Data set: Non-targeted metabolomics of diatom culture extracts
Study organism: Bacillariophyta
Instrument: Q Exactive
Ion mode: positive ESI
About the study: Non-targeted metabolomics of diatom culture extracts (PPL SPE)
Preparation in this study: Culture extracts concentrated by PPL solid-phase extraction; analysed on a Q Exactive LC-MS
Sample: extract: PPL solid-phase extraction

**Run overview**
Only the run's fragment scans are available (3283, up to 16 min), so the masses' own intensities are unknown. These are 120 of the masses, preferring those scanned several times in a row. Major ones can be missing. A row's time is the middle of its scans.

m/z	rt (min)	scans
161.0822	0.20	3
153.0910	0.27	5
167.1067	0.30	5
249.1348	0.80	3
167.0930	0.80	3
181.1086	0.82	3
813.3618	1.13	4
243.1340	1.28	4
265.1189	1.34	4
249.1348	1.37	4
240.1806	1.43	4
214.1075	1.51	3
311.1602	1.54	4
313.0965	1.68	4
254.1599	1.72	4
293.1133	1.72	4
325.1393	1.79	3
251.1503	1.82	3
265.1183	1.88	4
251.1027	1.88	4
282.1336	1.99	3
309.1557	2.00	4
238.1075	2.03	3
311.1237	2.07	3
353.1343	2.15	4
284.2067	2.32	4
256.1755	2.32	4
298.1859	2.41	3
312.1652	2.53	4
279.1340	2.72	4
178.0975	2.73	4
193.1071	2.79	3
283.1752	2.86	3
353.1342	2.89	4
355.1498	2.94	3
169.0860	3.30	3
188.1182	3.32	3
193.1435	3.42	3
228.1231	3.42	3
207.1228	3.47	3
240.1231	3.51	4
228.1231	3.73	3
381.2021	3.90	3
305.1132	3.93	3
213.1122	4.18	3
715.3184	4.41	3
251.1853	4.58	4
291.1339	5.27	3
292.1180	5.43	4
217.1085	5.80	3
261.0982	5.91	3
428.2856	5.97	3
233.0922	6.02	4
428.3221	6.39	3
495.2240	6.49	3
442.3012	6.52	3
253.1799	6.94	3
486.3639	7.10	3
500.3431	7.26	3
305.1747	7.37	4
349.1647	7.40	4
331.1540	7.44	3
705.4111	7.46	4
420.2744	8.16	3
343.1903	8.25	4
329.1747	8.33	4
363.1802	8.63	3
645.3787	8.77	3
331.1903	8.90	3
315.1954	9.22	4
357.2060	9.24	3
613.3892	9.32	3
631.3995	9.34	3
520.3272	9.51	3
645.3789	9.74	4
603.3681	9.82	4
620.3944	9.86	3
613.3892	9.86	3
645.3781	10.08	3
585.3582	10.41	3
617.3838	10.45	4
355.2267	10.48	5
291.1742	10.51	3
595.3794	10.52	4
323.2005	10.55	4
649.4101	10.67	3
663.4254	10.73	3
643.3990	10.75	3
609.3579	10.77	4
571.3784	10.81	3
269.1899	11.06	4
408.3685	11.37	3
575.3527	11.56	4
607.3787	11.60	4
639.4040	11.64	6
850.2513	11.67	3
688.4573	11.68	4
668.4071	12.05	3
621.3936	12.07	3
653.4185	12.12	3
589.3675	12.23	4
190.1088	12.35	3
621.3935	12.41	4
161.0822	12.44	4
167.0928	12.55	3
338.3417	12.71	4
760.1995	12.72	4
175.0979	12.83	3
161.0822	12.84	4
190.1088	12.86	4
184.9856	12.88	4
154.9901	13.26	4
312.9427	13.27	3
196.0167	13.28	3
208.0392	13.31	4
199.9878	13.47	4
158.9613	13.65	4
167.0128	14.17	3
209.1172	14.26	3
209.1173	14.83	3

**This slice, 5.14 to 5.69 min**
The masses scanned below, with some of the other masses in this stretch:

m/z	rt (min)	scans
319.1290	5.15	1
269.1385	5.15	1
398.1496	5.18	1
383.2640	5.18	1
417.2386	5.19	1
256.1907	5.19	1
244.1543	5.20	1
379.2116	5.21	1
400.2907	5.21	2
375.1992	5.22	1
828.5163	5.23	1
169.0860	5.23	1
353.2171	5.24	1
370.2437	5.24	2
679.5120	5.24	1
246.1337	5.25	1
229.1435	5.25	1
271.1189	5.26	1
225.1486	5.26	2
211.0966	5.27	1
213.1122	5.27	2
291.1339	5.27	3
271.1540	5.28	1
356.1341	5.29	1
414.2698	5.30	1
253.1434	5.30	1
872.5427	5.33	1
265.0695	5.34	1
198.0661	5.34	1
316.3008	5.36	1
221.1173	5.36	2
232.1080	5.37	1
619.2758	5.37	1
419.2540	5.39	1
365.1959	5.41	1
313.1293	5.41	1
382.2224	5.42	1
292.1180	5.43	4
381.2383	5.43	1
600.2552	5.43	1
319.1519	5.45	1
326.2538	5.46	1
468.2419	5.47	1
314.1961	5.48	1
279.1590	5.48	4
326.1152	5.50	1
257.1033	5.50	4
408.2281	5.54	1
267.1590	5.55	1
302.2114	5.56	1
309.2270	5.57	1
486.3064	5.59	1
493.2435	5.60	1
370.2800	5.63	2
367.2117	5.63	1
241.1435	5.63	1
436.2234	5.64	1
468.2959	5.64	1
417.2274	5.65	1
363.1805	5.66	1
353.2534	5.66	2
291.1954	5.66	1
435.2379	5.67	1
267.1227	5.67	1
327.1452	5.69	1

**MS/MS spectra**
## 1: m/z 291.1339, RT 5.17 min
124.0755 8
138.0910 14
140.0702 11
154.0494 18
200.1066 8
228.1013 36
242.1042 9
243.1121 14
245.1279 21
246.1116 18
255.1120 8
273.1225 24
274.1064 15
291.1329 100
Ion C15H19N2O4+, likely [M+H]+ of C15H18N2O4; structure open.
Peak formulas, by exact mass:
291.1329 = C15H19N2O4+ (precursor)
255.1120 = C15H15N2O2+ (2 H2O lost)
245.1279 = C14H17N2O2+ (CH2O2 lost)
243.1121 = C14H15N2O2+ (CH4O2 lost)
228.1013 = C14H14NO2+ (CH5NO2 lost)
200.1066 = C13H14NO+ (C2H5NO3 lost)
154.0494 = C7H8NO3+
140.0702 = C7H10NO2+
138.0910 = C8H12NO+
124.0755 = C7H10NO+

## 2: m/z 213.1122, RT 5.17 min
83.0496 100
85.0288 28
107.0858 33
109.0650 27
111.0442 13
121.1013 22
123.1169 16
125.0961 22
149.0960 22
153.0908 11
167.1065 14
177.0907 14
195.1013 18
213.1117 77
Ion C11H17O4+, likely [M+H]+ of C11H16O4; structure open.
Peak formulas, by exact mass:
213.1117 = C11H17O4+ (precursor)
195.1013 = C11H15O3+ (H2O lost)
177.0907 = C11H13O2+ (2 H2O lost)
167.1065 = C10H15O2+ (CH2O2 lost)
153.0908 = C9H13O2+ (C2H4O2 lost)
125.0961 = C8H13O+ (C3H4O3 lost)
123.1169 = C9H15+ (C2H2O4 lost)
111.0442 = C6H7O2+
109.0650 = C7H9O+
107.0858 = C8H11+
85.0288 = C4H5O2+
83.0496 = C5H7O+

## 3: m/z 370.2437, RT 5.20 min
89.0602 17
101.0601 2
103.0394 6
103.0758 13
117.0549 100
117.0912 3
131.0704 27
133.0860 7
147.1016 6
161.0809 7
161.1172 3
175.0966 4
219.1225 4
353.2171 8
Ion C16H36NO8+, likely [M+NH4]+ of C16H32O8; structure open. Likely class: Carboxylic acids and derivatives.
Peak formulas, by exact mass:
353.2171 = C16H33O8+ (NH3 lost)
175.0966 = C8H15O4+
161.0809 = C7H13O4+
147.1016 = C7H15O3+
131.0704 = C6H11O3+
117.0549 = C5H9O3+
103.0758 = C5H11O2+
103.0394 = C4H7O3+
89.0602 = C4H9O2+

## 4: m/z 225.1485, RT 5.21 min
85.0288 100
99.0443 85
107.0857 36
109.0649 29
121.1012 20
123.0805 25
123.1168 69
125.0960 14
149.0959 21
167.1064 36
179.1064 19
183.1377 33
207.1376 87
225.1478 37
The ion is C13H21O3+.
Peak formulas, by exact mass:
225.1478 = C13H21O3+ (precursor)
207.1376 = C13H19O2+ (H2O lost)
183.1377 = C11H19O2+ (C2H2O lost)
179.1064 = C11H15O2+ (C2H6O lost)
167.1064 = C10H15O2+ (C3H6O lost)
125.0960 = C8H13O+
123.1168 = C9H15+
109.0649 = C7H9O+
107.0857 = C8H11+
99.0443 = C5H7O2+
85.0288 = C4H5O2+

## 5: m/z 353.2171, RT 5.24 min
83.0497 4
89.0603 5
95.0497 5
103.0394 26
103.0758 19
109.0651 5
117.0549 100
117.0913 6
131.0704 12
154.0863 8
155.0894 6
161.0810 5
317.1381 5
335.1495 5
Elutes with scan 3, and together they fit one molecule, C16H32O8, as [M+NH4]+ there and [M+H]+ here. So this ion is probably C16H33O8+.
Peak formulas, by exact mass:
161.0810 = C7H13O4+
131.0704 = C6H11O3+
117.0913 = C6H13O2+
117.0549 = C5H9O3+
109.0651 = C7H9O+
103.0758 = C5H11O2+
103.0394 = C4H7O3+
95.0497 = C6H7O+
89.0603 = C4H9O2+
83.0497 = C5H7O+

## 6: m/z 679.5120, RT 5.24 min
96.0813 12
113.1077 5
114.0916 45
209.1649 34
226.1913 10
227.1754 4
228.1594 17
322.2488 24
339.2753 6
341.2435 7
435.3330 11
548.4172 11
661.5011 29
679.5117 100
Tentative composition C36H67N6O6+. Another ion of the same compound would help confirm this.
Peak formulas, by exact mass:
679.5117 = C36H67N6O6+ (precursor)
661.5011 = C36H65N6O5+ (H2O lost)
548.4172 = C30H54N5O4+
435.3330 = C24H43N4O3+
341.2435 = C18H33N2O4+
339.2753 = C18H35N4O2+
322.2488 = C18H32N3O2+
228.1594 = C12H22NO3+
227.1754 = C12H23N2O2+
226.1913 = C12H24N3O+
209.1649 = C12H21N2O+
114.0916 = C6H12NO+
113.1077 = C6H13N2+
96.0813 = C6H10N+

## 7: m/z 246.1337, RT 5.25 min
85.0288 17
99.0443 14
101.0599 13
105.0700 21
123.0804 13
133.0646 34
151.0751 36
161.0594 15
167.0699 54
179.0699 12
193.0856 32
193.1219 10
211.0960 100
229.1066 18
Ion C11H20NO5+, likely [M+NH4]+ of C11H16O5; structure open.
Peak formulas, by exact mass:
229.1066 = C11H17O5+ (NH3 lost)
211.0960 = C11H15O4+ (H2O + NH3 lost)
193.0856 = C11H13O3+ (2 H2O + NH3 lost)
179.0699 = C10H11O3+
167.0699 = C9H11O3+
161.0594 = C10H9O2+
151.0751 = C9H11O2+
133.0646 = C9H9O+
105.0700 = C8H9+
101.0599 = C5H9O2+
99.0443 = C5H7O2+
85.0288 = C4H5O2+

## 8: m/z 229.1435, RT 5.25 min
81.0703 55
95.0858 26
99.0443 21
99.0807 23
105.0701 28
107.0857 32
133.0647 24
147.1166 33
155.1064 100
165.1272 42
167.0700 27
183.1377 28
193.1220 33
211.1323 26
Ion C12H21O4+, likely [M+H]+ of C12H20O4; structure open.
Peak formulas, by exact mass:
211.1323 = C12H19O3+ (H2O lost)
193.1220 = C12H17O2+ (2 H2O lost)
183.1377 = C11H19O2+ (CH2O2 lost)
167.0700 = C9H11O3+
165.1272 = C11H17O+ (CH2O2 + H2O lost)
155.1064 = C9H15O2+ (C3H6O2 lost)
147.1166 = C11H15+
133.0647 = C9H9O+
107.0857 = C8H11+
105.0701 = C8H9+
99.0807 = C6H11O+
99.0443 = C5H7O2+
95.0858 = C7H11+
81.0703 = C6H9+

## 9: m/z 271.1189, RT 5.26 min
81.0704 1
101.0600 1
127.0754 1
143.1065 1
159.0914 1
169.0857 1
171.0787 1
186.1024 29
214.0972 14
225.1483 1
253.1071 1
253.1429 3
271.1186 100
Ion C14H15N4O2+, likely [M+H]+ of C14H14N4O2; structure open. Likely class: Pteridines and derivatives.
Candidates for C14H14N4O2 [M+H]+, with the chance of each:
3,7,8,10-tetramethylbenzo[g]pteridine-2,4-dione, Cc1cc2nc3c(=O)n(C)c(=O)nc-3n(C)c2cc1C, p=0.24
1,3,7,8-tetramethylbenzo[g]pteridine-2,4-dione, Cc1cc2nc3c(=O)n(C)c(=O)n(C)c3nc2cc1C, p=0.04
not listed, p=0.72
Peak formulas, by exact mass:
271.1186 = C14H15N4O2+ (precursor)
214.0972 = C12H12N3O+ (C2H3NO lost)
186.1024 = C11H12N3+ (C3H3NO2 lost)

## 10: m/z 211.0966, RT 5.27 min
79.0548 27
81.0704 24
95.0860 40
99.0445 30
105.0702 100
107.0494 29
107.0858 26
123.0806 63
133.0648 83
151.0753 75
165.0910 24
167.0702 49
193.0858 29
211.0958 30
Elutes with scan 7, and the two masses fit one molecule, C11H16O5, as [M+NH4]+ there and [M+H-H2O]+ here. That would make the ion C11H15O4+.
Peak formulas, by exact mass:
211.0958 = C11H15O4+ (precursor)
193.0858 = C11H13O3+ (H2O lost)
167.0702 = C9H11O3+ (C2H4O lost)
165.0910 = C10H13O2+ (CH2O2 lost)
151.0753 = C9H11O2+ (C2H4O2 lost)
133.0648 = C9H9O+ (C2H6O3 lost)
107.0858 = C8H11+
107.0494 = C7H7O+
105.0702 = C8H9+
99.0445 = C5H7O2+
95.0860 = C7H11+
81.0704 = C6H9+
79.0548 = C6H7+

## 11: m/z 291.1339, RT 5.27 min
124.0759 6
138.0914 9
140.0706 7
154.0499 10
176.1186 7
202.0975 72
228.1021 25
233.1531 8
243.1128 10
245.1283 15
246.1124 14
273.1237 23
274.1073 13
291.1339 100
Tentative composition C15H19N2O4+.
Peak formulas, by exact mass:
291.1339 = C15H19N2O4+ (precursor)
274.1073 = C15H16NO4+ (NH3 lost)
273.1237 = C15H17N2O3+ (H2O lost)
246.1124 = C14H16NO3+ (CH3NO lost)
245.1283 = C14H17N2O2+ (CH2O2 lost)
243.1128 = C14H15N2O2+ (CH4O2 lost)
228.1021 = C14H14NO2+ (CH5NO2 lost)
154.0499 = C7H8NO3+
140.0706 = C7H10NO2+
138.0914 = C8H12NO+
124.0759 = C7H10NO+

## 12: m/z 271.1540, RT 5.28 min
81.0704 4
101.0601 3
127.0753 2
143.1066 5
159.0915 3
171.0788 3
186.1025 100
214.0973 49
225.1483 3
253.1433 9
The ion is C14H23O5+. Another ion of the same compound would help confirm this.

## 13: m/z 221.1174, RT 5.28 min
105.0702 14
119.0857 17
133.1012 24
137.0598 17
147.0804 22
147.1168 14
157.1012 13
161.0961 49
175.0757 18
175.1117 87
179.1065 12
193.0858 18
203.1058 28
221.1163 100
Ion C13H17O3+, likely [M+H]+ of C13H16O3; structure open.
Peak formulas, by exact mass:
221.1163 = C13H17O3+ (precursor)
193.0858 = C11H13O3+ (C2H4 lost)
179.1065 = C11H15O2+ (C2H2O lost)
175.1117 = C12H15O+ (CH2O2 lost)
175.0757 = C11H11O2+ (C2H6O lost)
161.0961 = C11H13O+ (C2H4O2 lost)
157.1012 = C12H13+ (CH2O2 + H2O lost)
147.1168 = C11H15+ (C2H2O3 lost)
147.0804 = C10H11O+ (C3H6O2 lost)
137.0598 = C8H9O2+ (C5H8O lost)
119.0857 = C9H11+
105.0702 = C8H9+

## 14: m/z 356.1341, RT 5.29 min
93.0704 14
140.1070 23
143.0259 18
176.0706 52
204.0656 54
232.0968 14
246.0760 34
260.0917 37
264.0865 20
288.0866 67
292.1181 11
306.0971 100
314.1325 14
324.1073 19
Ion C16H22NO8+, likely [M+H]+ of C16H21NO8; structure open.
Peak formulas, by exact mass:
324.1073 = C15H18NO7+ (CH4O lost)
306.0971 = C15H16NO6+
292.1181 = C15H18NO5+ (CH2O2 + H2O lost)
288.0866 = C15H14NO5+
264.0865 = C13H14NO5+ (C3H8O3 lost)
260.0917 = C14H14NO4+
246.0760 = C13H12NO4+
232.0968 = C13H14NO3+
204.0656 = C11H10NO3+
176.0706 = C10H10NO2+
140.1070 = C8H14NO+
93.0704 = C7H9+

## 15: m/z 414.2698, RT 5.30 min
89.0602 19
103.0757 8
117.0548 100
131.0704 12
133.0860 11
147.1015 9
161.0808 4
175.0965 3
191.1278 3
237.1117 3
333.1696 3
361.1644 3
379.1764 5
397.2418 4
Ion C18H40NO9+, likely [M+NH4]+ of C18H36O9; structure open.
Candidates for C18H36O9 [M+NH4]+, with the chance of each:
COC(=O)COCCOCCOCCOCCOCCOCCOC(C)C, p=0.19
CCOCCOCCOCCOCCOCCOCCOCCC(=O)OC, p=0.08
not listed, p=0.73
Peak formulas, by exact mass:
161.0808 = C7H13O4+
147.1015 = C7H15O3+
131.0704 = C6H11O3+
117.0548 = C5H9O3+
103.0757 = C5H11O2+
89.0602 = C4H9O2+

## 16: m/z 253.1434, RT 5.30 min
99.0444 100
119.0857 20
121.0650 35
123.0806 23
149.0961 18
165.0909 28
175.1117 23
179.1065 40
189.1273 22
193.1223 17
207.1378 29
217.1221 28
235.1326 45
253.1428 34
Ion C14H21O4+, likely [M+H]+ of C14H20O4; structure open.
Peak formulas, by exact mass:
253.1428 = C14H21O4+ (precursor)
235.1326 = C14H19O3+ (H2O lost)
217.1221 = C14H17O2+ (2 H2O lost)
207.1378 = C13H19O2+ (CH2O2 lost)
193.1223 = C12H17O2+ (C2H4O2 lost)
189.1273 = C13H17O+ (CH2O2 + H2O lost)
179.1065 = C11H15O2+ (C3H6O2 lost)
175.1117 = C12H15O+ (C2H6O3 lost)
165.0909 = C10H13O2+ (C4H8O2 lost)
121.0650 = C8H9O+
119.0857 = C9H11+
99.0444 = C5H7O2+

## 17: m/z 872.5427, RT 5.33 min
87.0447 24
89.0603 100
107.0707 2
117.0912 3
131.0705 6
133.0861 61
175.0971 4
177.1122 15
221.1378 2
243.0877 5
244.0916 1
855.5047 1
[M+NH4]+ of C38H78O20, probably OCCOCCOCCOCCOCCOCCOCCOCCOCCOCCOCCOCCOCCOCCOCCOCCOCCOCCOCCO. Likely class: Organooxygen compounds.
Candidates for C38H78O20 [M+NH4]+, with the chance of each:
OCCOCCOCCOCCOCCOCCOCCOCCOCCOCCOCCOCCOCCOCCOCCOCCOCCOCCOCCO, p=0.73
not listed, p=0.27
Peak formulas, by exact mass:
177.1122 = C8H17O4+ (*CCOCCOCCOCCO)
131.0705 = C6H11O3+
89.0603 = C4H9O2+ (*CCOCCO)
87.0447 = C4H7O2+

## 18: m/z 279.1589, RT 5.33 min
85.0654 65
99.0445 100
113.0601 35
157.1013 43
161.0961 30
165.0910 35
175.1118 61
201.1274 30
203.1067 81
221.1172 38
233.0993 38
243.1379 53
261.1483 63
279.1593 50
The ion is C16H23O4+.
Peak formulas, by exact mass:
279.1593 = C16H23O4+ (precursor)
261.1483 = C16H21O3+ (H2O lost)
243.1379 = C16H19O2+ (2 H2O lost)
221.1172 = C13H17O3+ (C3H6O lost)
203.1067 = C13H15O2+ (C3H8O2 lost)
201.1274 = C14H17O+ (C2H6O3 lost)
175.1118 = C12H15O+
165.0910 = C10H13O2+
161.0961 = C11H13O+
157.1013 = C12H13+
113.0601 = C6H9O2+
99.0445 = C5H7O2+
85.0654 = C5H9O+

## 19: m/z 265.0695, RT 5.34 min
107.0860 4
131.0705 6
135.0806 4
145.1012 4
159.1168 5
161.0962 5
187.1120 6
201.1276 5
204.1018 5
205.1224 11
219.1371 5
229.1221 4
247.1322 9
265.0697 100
The ion is C12H10N4NaO2+. Another ion of the same compound would help confirm this.

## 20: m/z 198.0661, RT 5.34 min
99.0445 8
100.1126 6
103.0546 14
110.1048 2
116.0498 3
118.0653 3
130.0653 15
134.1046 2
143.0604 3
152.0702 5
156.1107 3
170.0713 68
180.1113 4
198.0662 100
Tentative composition C11H8N3O+.
Peak formulas, by exact mass:
198.0662 = C11H8N3O+ (precursor)
170.0713 = C10H8N3+ (CO lost)
143.0604 = C9H7N2+ (C2HNO lost)
130.0653 = C9H8N+ (C2N2O lost)
116.0498 = C8H6N+ (C3H2N2O lost)
103.0546 = C8H7+ (C3HN3O lost)

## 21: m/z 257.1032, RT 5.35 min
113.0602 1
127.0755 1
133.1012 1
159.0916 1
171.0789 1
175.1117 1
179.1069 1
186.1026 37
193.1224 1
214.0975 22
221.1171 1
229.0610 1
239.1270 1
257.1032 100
[M+H]+ of C13H12N4O2; a weak lead is Lumiflavin, Cc1cc2nc3c(O)nc(=O)nc-3n(C)c2cc1C or something close to it.
Candidates for C13H12N4O2 [M+H]+, with the chance of each:
Lumiflavin, Cc1cc2nc3c(O)nc(=O)nc-3n(C)c2cc1C, p=0.48
not listed, p=0.52
Peak formulas, by exact mass:
257.1032 = C13H13N4O2+ (precursor)
214.0975 = C12H12N3O+ (HNCO lost)
186.1026 = C11H12N3+ (C2HNO2 lost)

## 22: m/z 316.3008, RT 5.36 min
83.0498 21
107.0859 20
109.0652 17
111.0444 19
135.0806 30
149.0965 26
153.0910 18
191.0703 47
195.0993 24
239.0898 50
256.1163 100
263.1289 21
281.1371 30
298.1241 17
Small ions: 111.0444 C6H7O2+, 109.0652 C7H9O+, 107.0859 C8H11+. Formula: undetermined. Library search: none.

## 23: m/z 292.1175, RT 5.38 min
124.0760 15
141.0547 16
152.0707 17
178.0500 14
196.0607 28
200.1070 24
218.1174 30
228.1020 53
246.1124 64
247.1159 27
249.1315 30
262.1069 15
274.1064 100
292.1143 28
Ion C15H18NO5+, likely [M+H]+ of C15H17NO5; structure open.
Peak formulas, by exact mass:
262.1069 = C14H16NO4+ (CH2O lost)
246.1124 = C14H16NO3+ (CH2O2 lost)
228.1020 = C14H14NO2+ (CH2O2 + H2O lost)
218.1174 = C13H16NO2+ (C2H2O3 lost)
200.1070 = C13H14NO+ (C2H4O4 lost)
196.0607 = C9H10NO4+ (C6H8O lost)
178.0500 = C9H8NO3+
152.0707 = C8H10NO2+
141.0547 = C7H9O3+
124.0760 = C7H10NO+

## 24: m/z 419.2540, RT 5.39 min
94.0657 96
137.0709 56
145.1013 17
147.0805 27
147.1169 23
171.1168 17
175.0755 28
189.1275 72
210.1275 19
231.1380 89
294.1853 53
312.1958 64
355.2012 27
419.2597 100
Formula candidates: C23H35N2O5+ 0.74. Top candidate: [M+H]+ of C23H34N2O5. Under C23H35N2O5+: fragment formulas: 355.2012 C21H27N2O3+, 312.1958 C20H26NO2+, 294.1853 C20H24NO+, 231.1380 C15H19O2+, 210.1275 C15H16N+, 189.1275 C13H17O+, 175.0755 C11H11O2+, 171.1168 C13H15+, 147.1169 C11H15+, 147.0805 C10H11O+, 137.0709 C7H9N2O+, 94.0657 C6H8N+. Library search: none.

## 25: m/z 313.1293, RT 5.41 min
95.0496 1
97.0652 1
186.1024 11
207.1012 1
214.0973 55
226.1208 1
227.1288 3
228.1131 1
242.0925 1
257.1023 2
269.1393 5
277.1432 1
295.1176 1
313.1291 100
Formula candidates: C16H17N4O3+ 0.86. Top candidate: [M+H]+ of C16H16N4O3. Under C16H17N4O3+: assigned product ions: 269.1393 C15H17N4O+, 227.1288 C13H15N4+, 214.0973 C12H12N3O+, 186.1024 C11H12N3+. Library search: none.

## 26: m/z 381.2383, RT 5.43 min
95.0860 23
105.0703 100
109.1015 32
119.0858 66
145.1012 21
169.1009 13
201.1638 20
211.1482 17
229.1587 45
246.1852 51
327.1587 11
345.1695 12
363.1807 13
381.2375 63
Formula candidates: C20H33N2O5+ 0.54. Top candidate: [M+H]+ of C20H32N2O5. Under C20H33N2O5+: assigned ions: 246.1852 C16H24NO+, 229.1587 C16H21O+, 201.1638 C15H21+, 169.1009 C13H13+, 119.0858 C9H11+, 109.1015 C8H13+, 105.0703 C8H9+, 95.0860 C7H11+. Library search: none.

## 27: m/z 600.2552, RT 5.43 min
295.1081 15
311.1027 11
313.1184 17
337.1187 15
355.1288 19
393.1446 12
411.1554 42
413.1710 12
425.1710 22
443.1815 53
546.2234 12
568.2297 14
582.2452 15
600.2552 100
Precursor loses H2O to 582.2452, CH4O to 568.2297, 3 H2O to 546.2234. Formula candidates: C30H38N3O10+ 0.56. Top candidate: [M+H]+ of C30H37N3O10. Under C30H38N3O10+: assigned ions: 582.2452 C30H36N3O9+, 568.2297 C29H34N3O9+, 546.2234 C30H32N3O7+, 443.1815 C23H27N2O7+, 425.1710 C23H25N2O6+, 413.1710 C22H25N2O6+, 411.1554 C22H23N2O6+, 393.1446 C22H21N2O5+, 355.1288 C19H19N2O5+, 337.1187 C19H17N2O4+, 313.1184 C17H17N2O4+, 311.1027 C17H15N2O4+, 295.1081 C17H15N2O3+. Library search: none.

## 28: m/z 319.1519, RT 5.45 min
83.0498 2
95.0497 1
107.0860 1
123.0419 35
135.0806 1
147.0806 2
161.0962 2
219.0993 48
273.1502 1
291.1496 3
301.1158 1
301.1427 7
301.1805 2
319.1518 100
Ion C16H24NaO5+, likely [M+Na]+ of C16H24O5; structure open.
Peak formulas, by exact mass:
319.1518 = C16H24NaO5+ (precursor)
219.0993 = C11H16NaO3+
147.0806 = C10H11O+
123.0419 = C5H8NaO2+

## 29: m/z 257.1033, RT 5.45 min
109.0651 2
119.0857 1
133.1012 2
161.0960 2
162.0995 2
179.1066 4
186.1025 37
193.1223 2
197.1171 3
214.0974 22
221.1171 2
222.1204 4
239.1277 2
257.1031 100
[M+H]+ of C13H12N4O2; a weak lead is Lumiflavin, Cc1cc2nc3c(O)nc(=O)nc-3n(C)c2cc1C or something close to it.
Candidates for C13H12N4O2 [M+H]+, with the chance of each:
Lumiflavin, Cc1cc2nc3c(O)nc(=O)nc-3n(C)c2cc1C, p=0.34
not listed, p=0.66
Peak formulas, by exact mass:
257.1031 = C13H13N4O2+ (precursor)
214.0974 = C12H12N3O+ (HNCO lost)
186.1025 = C11H12N3+ (C2HNO2 lost)
161.0960 = C11H13O+ (C2N4O lost)
109.0651 = C7H9O+

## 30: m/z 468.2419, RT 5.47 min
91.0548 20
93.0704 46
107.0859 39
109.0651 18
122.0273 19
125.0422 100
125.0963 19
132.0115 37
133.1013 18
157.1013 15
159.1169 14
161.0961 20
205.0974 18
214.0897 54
Tentative composition C24H38NO6S+.
Peak formulas, by exact mass:
214.0897 = C10H16NO2S+
161.0961 = C11H13O+
159.1169 = C12H15+
157.1013 = C12H13+
132.0115 = C4H6NO2S+
125.0963 = C8H13O+
125.0422 = C7H9S+
122.0273 = C3H8NO2S+
109.0651 = C7H9O+
107.0859 = C8H11+
93.0704 = C7H9+
91.0548 = C7H7+

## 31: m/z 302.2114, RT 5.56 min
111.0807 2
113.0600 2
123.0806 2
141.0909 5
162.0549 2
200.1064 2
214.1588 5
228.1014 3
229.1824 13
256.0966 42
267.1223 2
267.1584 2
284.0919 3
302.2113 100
Tentative composition C19H28NO2+.

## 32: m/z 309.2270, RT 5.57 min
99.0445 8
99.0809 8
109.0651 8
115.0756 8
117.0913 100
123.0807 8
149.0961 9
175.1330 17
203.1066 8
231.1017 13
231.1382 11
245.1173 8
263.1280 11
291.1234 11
[M+H]+ of C15H32O6; a weak lead is PPG (5), CC(O)COC(C)COC(C)COC(C)COC(C)CO or something close to it.
Peak formulas, by exact mass:
175.1330 = C9H19O3+
117.0913 = C6H13O2+
115.0756 = C6H11O2+
109.0651 = C7H9O+
99.0809 = C6H11O+
99.0445 = C5H7O2+

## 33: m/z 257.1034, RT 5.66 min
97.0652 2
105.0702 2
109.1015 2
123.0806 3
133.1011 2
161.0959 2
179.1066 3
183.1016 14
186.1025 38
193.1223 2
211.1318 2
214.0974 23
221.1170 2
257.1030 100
[M+H]+ of C13H12N4O2; a weak lead is Lumiflavin, Cc1cc2nc3c(O)nc(=O)nc-3n(C)c2cc1C or something close to it.
Peak formulas, by exact mass:
257.1030 = C13H13N4O2+ (precursor)
214.0974 = C12H12N3O+ (HNCO lost)
186.1025 = C11H12N3+ (C2HNO2 lost)
161.0959 = C11H13O+ (C2N4O lost)
105.0702 = C8H9+
97.0652 = C6H9O+

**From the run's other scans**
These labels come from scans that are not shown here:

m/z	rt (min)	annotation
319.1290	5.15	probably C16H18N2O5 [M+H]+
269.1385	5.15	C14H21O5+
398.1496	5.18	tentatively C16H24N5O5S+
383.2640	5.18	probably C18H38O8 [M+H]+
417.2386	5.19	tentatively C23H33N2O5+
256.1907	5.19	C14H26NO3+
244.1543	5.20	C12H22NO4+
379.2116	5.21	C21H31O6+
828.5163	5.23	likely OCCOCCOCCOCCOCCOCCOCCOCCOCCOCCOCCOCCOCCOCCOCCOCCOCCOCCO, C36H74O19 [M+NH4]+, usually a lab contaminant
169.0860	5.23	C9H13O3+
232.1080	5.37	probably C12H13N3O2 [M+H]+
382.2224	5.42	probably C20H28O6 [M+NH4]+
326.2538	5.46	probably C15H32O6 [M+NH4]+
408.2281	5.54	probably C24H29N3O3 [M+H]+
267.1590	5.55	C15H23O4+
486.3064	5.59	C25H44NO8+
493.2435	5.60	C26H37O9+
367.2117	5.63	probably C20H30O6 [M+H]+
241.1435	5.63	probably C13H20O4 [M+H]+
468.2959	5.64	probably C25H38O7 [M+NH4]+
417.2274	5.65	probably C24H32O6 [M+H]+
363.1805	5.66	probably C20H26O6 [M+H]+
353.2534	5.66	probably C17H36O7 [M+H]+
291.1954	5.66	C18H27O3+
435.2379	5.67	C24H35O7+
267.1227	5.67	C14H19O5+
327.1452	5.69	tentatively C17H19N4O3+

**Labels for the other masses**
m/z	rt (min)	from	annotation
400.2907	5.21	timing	probably [M+NH4]+ of the molecule that gives 383.2640 (C18H38O8)
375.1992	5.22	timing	probably [M+Na]+ of the molecule that gives 353.2171 (C16H32O8)
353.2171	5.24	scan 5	probably C16H32O8 [M+H]+
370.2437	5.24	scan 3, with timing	probably [M+NH4]+ of the molecule that gives 353.2171 (C16H32O8)
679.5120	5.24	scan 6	tentatively C36H67N6O6+
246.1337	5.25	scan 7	probably C11H16O5 [M+NH4]+
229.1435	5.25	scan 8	probably C12H20O4 [M+H]+
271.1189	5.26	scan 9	probably C14H14N4O2 [M+H]+
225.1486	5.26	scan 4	C13H21O3+
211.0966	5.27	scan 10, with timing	probably [M+H-H2O]+ of the molecule that gives 246.1337 (C11H16O5)
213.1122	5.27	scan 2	probably C11H16O4 [M+H]+
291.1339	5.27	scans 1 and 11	probably C15H18N2O4 [M+H]+
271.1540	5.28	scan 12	probably C14H23O5+
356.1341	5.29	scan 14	probably C16H21NO8 [M+H]+
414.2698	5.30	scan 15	probably C18H36O9 [M+NH4]+
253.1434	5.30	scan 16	probably C14H20O4 [M+H]+
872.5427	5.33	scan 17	likely OCCOCCOCCOCCOCCOCCOCCOCCOCCOCCOCCOCCOCCOCCOCCOCCOCCOCCOCCO, C38H78O20 [M+NH4]+, usually a lab contaminant
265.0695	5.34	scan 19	probably C12H10N4NaO2+
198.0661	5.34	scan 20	tentatively C11H8N3O+
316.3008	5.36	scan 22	unassigned
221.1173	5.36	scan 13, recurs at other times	probably C13H16O3 [M+H]+ (perhaps background, or a peak's tail)
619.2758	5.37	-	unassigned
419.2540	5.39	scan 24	unassigned
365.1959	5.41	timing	probably [M+H]+ of the molecule that gives 382.2224 (C20H28O6)
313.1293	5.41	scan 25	unassigned
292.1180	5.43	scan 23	probably C15H17NO5 [M+H]+
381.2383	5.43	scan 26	unassigned
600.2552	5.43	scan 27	unassigned
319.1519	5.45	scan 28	probably C16H24O5 [M+Na]+
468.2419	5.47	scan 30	tentatively C24H38NO6S+
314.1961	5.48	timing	probably [M+NH4]+ of the molecule that gives 319.1519 (C16H24O5)
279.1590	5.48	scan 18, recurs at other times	C16H23O4+ (perhaps background, or a peak's tail)
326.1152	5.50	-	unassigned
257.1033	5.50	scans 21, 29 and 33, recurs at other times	tentatively Lumiflavin or an isomer, C13H12N4O2 [M+H]+ (perhaps background, or a peak's tail)
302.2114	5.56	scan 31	tentatively C19H28NO2+
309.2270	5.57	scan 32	tentatively PPG (5) or an isomer, C15H32O6 [M+H]+, usually a lab contaminant
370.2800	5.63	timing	probably [M+NH4]+ of the molecule that gives 353.2534 (C17H36O7)
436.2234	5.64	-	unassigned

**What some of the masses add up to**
- At 5.18 min, 2 masses probably come from one molecule, C18H38O8: 383.2640 [M+H]+ and 400.2907 [M+NH4]+.
- At 5.24 min, 3 masses probably come from one molecule, C16H32O8: 353.2171 [M+H]+, 375.1992 [M+Na]+ and 370.2437 [M+NH4]+.
- At 5.25 min, 2 masses probably come from one molecule, C11H16O5: 246.1337 [M+NH4]+ and 211.0966 [M+H-H2O]+.
- At 5.42 min, 2 masses probably come from one molecule, C20H28O6: 382.2224 [M+NH4]+ and 365.1959 [M+H]+.
- At 5.45 min, 2 masses probably come from one molecule, C16H24O5: 319.1519 [M+Na]+ and 314.1961 [M+NH4]+.
- At 5.66 min, 2 masses probably come from one molecule, C17H36O7: 353.2534 [M+H]+ and 370.2800 [M+NH4]+.